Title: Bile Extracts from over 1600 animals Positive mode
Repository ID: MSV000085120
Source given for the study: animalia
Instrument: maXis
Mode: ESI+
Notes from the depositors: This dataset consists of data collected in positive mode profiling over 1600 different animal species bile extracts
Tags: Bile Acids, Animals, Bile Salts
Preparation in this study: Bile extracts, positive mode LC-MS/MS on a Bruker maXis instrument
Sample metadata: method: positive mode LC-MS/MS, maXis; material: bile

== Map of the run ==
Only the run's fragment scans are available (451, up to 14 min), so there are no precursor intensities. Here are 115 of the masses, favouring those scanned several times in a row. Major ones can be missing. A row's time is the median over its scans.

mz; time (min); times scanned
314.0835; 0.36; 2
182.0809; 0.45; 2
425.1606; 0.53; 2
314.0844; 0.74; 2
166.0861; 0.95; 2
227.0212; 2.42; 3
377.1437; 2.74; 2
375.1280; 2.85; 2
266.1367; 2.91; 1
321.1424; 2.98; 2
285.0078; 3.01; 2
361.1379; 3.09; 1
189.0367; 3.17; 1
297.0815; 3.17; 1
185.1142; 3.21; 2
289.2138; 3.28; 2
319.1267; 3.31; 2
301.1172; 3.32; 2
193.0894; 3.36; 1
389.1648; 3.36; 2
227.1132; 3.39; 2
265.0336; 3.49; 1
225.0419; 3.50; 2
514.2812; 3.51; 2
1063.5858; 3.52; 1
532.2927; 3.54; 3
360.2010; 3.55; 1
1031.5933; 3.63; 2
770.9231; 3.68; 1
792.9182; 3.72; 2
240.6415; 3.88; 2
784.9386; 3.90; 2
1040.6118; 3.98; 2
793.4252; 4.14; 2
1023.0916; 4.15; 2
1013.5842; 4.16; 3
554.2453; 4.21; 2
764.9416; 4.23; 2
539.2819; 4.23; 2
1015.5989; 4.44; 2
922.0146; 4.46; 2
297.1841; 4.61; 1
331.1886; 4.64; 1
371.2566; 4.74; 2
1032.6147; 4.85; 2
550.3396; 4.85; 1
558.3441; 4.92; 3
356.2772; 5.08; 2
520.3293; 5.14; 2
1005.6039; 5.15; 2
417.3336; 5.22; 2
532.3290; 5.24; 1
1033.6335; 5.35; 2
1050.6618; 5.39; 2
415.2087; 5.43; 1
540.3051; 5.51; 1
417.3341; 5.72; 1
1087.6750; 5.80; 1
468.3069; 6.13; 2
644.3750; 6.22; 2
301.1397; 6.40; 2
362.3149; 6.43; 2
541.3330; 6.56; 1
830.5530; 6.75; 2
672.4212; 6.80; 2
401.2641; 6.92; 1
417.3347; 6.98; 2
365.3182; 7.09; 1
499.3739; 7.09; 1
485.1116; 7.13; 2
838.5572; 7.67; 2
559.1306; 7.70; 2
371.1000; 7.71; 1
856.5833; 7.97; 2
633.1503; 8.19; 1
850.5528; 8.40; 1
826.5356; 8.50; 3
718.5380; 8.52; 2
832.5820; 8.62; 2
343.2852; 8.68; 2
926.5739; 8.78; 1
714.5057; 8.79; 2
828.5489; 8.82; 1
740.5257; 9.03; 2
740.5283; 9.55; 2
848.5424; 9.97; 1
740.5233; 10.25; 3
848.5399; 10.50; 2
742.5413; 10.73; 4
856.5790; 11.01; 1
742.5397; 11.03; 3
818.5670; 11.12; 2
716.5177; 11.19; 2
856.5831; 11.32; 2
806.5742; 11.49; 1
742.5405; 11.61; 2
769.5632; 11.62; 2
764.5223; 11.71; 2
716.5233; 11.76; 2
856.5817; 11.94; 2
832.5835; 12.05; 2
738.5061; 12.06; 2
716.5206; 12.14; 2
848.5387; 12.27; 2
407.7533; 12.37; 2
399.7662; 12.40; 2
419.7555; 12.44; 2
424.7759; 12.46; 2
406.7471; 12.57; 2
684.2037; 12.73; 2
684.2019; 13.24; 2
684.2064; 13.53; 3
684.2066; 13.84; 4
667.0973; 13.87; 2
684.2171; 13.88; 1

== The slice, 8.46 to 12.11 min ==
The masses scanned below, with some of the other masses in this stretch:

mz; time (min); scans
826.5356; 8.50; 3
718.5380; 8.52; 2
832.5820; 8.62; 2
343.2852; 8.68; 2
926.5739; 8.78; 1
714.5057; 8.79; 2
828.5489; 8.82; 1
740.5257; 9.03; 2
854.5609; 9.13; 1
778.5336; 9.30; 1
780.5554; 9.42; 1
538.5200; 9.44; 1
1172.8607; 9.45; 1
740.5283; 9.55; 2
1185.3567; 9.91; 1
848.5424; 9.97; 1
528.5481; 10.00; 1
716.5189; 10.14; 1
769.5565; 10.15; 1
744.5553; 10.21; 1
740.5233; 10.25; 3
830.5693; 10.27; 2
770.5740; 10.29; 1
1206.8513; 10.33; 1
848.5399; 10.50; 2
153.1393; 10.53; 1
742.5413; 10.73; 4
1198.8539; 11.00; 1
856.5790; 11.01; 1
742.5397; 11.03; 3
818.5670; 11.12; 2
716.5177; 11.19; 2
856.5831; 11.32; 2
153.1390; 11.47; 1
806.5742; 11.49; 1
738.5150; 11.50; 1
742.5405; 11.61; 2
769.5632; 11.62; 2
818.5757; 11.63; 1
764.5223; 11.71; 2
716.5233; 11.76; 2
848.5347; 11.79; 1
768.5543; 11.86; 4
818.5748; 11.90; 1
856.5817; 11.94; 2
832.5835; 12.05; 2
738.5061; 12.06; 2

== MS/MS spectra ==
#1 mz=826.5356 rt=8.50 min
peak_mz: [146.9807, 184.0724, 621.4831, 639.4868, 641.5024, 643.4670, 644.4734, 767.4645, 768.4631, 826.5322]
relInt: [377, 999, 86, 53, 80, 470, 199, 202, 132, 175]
The ion is C46H78NNaO8P+. (p = 0.96). Likely class: Glycerophospholipids. This scan alone may not settle the call.
Fragment ions:
826.5322 = precursor
768.4631 = C42H68NNaO8P+ (loss of C4H10)
767.4645 = C43H69NaO8P+ (loss of C3H9N)
146.9807 = C2H5NaO4P+

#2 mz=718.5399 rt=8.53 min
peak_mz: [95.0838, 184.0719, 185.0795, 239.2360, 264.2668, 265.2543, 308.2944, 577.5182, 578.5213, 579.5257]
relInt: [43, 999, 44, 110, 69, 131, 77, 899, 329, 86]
The ion is C39H77NO8P+. (p = 1.00). Likely class: Glycerophospholipids.
Fragment ions:
577.5182 = C37H69O4+
308.2944 = C20H38NO+
265.2543 = C18H33O+
264.2668 = C18H34N+
239.2360 = C16H31O+
185.0795 = C9H13O4+
95.0838 = C7H11+

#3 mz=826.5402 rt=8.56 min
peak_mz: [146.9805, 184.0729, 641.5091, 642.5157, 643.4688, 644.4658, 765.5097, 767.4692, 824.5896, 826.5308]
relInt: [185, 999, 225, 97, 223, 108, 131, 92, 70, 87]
Best ion formula, uncertain: C46H78NNaO8P+. (p = 0.85). Likely class: Glycerophospholipids. This scan alone may not settle the call.
Fragment ions:
826.5308 = precursor
767.4692 = C43H69NaO8P+ (loss of C3H9N)
146.9805 = C2H5NaO4P+

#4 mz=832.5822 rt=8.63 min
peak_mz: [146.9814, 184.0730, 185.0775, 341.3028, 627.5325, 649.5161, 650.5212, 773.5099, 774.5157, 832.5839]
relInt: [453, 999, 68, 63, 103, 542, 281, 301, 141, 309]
Best ion formula, uncertain: C46H84NNaO8P+. (p = 0.61). Likely class: Glycerophospholipids.
Fragment ions:
832.5839 = precursor
773.5099 = C43H75NaO8P+ (loss of C3H9N)
341.3028 = C21H41O3+
146.9814 = C2H5NaO4P+

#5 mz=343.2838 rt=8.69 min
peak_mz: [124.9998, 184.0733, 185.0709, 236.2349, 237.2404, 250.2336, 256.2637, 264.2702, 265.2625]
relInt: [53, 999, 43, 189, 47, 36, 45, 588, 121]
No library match. Ranked ion formulas (unconfirmed): C21H35N4+, score 0.13.

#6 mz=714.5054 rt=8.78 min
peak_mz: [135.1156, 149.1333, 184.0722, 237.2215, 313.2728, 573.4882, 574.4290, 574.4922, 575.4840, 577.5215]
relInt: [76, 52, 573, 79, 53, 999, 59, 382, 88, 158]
The ion is C39H73NO8P+. (p = 1.00). Likely class: Glycerophospholipids.
Fragment ions:
577.5215 = C37H69O4+
573.4882 = C37H65O4+
313.2728 = C19H37O3+
237.2215 = C16H29O+
149.1333 = C11H17+
135.1156 = C10H15+

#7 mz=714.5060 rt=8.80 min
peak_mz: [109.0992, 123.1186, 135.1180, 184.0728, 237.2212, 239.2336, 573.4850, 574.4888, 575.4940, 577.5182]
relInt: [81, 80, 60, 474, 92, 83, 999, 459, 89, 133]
The ion is C39H73NO8P+. (p = 1.00). Likely class: Glycerophospholipids.
Fragment ions:
577.5182 = C37H69O4+
573.4850 = C37H65O4+
237.2212 = C16H29O+
135.1180 = C10H15+
109.0992 = C8H13+

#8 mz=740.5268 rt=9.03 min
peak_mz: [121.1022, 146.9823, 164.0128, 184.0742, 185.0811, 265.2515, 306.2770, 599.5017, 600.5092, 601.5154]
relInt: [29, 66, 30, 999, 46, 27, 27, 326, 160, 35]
The ion is C41H75NO8P+. (p = 0.93). Likely class: Glycerophospholipids. This scan alone may not settle the call.
Fragment ions:
600.5092 = C35H71NO4P+
599.5017 = C39H67O4+
185.0811 = C9H13O4+
146.9823 = C4H4O4P+

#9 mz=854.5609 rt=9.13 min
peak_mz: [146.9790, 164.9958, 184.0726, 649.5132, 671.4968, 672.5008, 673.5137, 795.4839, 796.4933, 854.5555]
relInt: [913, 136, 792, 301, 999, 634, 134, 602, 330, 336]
Likely formula C48H82NO8P ([M+Na]+, ion C48H82NNaO8P+). (p = 0.95). Likely class: Glycerophospholipids.
Fragment ions:
854.5555 = precursor
796.4933 = C44H72NNaO8P+ (loss of C4H10)
795.4839 = C45H73NaO8P+ (loss of C3H9N)

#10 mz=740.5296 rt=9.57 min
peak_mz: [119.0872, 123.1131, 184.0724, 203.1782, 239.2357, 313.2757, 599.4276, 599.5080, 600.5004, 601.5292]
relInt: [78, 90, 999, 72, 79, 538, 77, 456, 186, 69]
The ion is C41H75NO8P+. (p = 1.00). Likely class: Glycerophospholipids.
Fragment ions:
600.5004 = C38H66NO4+
599.5080 = C39H67O4+
239.2357 = C16H31O+
203.1782 = C15H23+
119.0872 = C9H11+

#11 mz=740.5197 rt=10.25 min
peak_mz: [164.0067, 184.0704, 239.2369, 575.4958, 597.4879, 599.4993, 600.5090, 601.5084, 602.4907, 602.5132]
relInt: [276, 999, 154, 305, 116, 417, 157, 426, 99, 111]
Best ion formula, uncertain: C41H75NO8P+. (p = 0.80). Likely class: Glycerophospholipids.
Fragment ions:
600.5090 = C35H71NO4P+
599.4993 = C39H67O4+
239.2369 = C16H31O+

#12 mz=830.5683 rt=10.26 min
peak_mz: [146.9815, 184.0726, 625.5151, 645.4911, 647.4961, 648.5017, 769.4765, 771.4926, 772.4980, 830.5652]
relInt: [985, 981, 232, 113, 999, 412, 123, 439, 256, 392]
The ion is C46H82NNaO8P+. (p = 0.94). Likely class: Glycerophospholipids.
Fragment ions:
830.5652 = precursor
771.4926 = C43H73NaO8P+ (loss of C3H9N)
146.9815 = C2H5NaO4P+

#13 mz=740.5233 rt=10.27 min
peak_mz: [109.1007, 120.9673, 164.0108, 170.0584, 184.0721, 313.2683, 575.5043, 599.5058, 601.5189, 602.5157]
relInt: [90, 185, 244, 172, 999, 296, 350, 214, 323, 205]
Best ion formula, uncertain: C41H75NO8P+. (p = 0.82). Likely class: Glycerophospholipids.
Fragment ions:
602.5157 = C38H68NO4+
601.5189 = C39H69O4+
599.5058 = C39H67O4+
575.5043 = C37H67O4+
120.9673 = C2H2O4P+
109.1007 = C8H13+

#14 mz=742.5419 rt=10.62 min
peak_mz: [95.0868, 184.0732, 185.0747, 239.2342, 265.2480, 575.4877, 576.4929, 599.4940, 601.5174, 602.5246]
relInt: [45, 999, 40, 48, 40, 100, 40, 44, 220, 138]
The ion is C41H77NO8P+. (p = 0.99). Likely class: Glycerophospholipids.
Fragment ions:
602.5246 = C35H73NO4P+
601.5174 = C39H69O4+
239.2342 = C16H31O+
95.0868 = C7H11+

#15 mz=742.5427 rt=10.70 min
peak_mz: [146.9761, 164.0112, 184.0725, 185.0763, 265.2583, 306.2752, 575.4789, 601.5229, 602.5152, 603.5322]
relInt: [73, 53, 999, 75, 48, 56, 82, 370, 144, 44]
The ion is C41H77NO8P+. (p = 0.99). Likely class: Glycerophospholipids.
Fragment ions:
602.5152 = C38H68NO4+
601.5229 = C39H69O4+
306.2752 = C20H36NO+

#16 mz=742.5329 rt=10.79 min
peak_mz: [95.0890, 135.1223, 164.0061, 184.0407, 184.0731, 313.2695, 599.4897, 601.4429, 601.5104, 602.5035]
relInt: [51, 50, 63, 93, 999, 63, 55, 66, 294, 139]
Best ion formula, uncertain: C41H77NO8P+. (p = 0.84). Likely class: Glycerophospholipids.
Fragment ions:
313.2695 = C19H37O3+
184.0407 = C11H6NO2+

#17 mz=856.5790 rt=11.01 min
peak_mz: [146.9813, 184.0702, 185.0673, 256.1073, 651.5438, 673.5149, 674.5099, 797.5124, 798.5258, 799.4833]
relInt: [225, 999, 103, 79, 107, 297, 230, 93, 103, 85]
The ion is C50H83NO8P+. This scan alone may not settle the call.

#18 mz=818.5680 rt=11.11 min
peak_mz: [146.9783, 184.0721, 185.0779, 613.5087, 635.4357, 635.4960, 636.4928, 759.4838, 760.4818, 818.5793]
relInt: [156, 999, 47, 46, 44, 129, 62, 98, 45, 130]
Best ion formula, uncertain: C45H82NNaO8P+. (p = 0.90). Likely class: Glycerophospholipids. This scan alone may not settle the call.
Fragment ions:
760.4818 = C41H72NNaO8P+ (loss of C4H10)
759.4838 = C42H73NaO8P+ (loss of C3H9N)

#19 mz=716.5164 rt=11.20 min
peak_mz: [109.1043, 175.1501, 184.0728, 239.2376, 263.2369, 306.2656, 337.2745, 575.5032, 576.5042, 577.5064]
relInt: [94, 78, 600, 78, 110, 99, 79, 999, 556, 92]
Best ion formula, uncertain: C39H75NO8P+. This scan alone may not settle the call. (p = 0.61).
Fragment ions:
575.5032 = C37H67O4+
337.2745 = C21H37O3+
306.2656 = C16H36NO4+
263.2369 = C18H31O+
239.2376 = C16H31O+

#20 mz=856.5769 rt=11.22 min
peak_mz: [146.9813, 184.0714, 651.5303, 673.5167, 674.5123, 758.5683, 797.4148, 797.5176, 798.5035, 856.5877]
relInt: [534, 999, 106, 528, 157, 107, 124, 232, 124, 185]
Best ion formula, uncertain: C48H84NNaO8P+. (p = 0.86). Likely class: Glycerophospholipids.
Fragment ions:
856.5877 = precursor
798.5035 = C44H74NNaO8P+ (loss of C4H10)
146.9813 = C2H5NaO4P+

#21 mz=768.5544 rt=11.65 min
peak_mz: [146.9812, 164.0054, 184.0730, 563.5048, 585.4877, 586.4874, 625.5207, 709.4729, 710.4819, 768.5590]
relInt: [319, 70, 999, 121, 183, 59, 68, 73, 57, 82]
Best ion formula, uncertain: C43H79NO8P+. (p = 0.52). Likely class: Glycerophospholipids.
Fragment ions:
768.5590 = precursor
710.4819 = C39H69NO8P+ (loss of C4H10)
709.4729 = C40H70O8P+ (loss of C3H9N)
585.4877 = C38H65O4+
563.5048 = C36H67O4+

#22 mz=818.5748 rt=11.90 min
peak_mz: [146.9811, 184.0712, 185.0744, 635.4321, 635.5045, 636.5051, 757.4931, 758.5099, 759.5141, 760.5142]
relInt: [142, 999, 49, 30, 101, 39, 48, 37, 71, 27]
Best ion formula, uncertain: C45H82NNaO8P+. Another ion of the same compound would help confirm this. (p = 0.82).
Fragment ions:
146.9811 = C2H5NaO4P+

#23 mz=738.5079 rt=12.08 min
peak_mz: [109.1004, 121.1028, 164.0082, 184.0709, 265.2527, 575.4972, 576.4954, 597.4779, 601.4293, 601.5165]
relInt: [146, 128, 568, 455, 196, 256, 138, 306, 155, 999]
Probably PE 34:2, C39H74NO8P, as [M+Na]+. Another ion of the same compound would help confirm this. (p = 0.85).
Fragment ions:
601.5165 = C37H70NaO4+
164.0082 = C2H8NNaO4P+
121.1028 = C9H13+

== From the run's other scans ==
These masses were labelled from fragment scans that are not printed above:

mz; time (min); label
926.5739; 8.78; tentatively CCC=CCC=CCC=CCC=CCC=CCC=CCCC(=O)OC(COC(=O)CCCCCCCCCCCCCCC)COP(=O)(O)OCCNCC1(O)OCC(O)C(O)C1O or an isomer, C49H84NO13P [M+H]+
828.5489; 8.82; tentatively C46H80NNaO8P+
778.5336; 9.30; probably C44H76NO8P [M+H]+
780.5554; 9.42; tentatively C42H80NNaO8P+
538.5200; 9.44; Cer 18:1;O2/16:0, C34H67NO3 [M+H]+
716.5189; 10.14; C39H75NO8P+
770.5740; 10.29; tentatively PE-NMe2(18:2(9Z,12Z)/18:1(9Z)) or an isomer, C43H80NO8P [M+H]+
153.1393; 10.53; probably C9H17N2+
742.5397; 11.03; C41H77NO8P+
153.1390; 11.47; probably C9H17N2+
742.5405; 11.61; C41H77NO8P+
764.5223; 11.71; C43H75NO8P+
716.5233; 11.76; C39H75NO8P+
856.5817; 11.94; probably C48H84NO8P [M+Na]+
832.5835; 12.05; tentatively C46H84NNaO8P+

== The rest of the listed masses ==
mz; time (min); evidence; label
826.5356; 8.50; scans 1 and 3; probably C46H78NNaO8P+
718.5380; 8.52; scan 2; C39H77NO8P+
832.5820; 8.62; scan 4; tentatively C46H84NNaO8P+
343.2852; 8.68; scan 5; no label
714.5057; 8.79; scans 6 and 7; C39H73NO8P+
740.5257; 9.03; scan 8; probably C41H75NO8P+
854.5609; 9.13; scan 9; probably C48H82NO8P [M+Na]+
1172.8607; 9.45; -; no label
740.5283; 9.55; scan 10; C41H75NO8P+
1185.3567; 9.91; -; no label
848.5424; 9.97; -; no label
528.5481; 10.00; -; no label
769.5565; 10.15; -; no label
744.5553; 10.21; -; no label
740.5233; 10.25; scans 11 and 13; tentatively C41H75NO8P+
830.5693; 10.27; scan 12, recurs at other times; C46H82NNaO8P+ (perhaps background, or a peak's tail)
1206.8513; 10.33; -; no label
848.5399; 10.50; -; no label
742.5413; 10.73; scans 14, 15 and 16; C41H77NO8P+
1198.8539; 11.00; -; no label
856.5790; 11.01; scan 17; probably C50H83NO8P+
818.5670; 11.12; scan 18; tentatively C45H82NNaO8P+
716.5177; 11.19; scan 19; tentatively C39H75NO8P+
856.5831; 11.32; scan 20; tentatively C48H84NNaO8P+
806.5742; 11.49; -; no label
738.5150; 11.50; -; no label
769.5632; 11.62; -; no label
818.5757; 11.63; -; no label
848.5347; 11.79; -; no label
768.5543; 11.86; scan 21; tentatively C43H79NO8P+
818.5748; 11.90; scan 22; tentatively C45H82NNaO8P+
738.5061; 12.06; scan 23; likely PE 34:2, C39H74NO8P [M+Na]+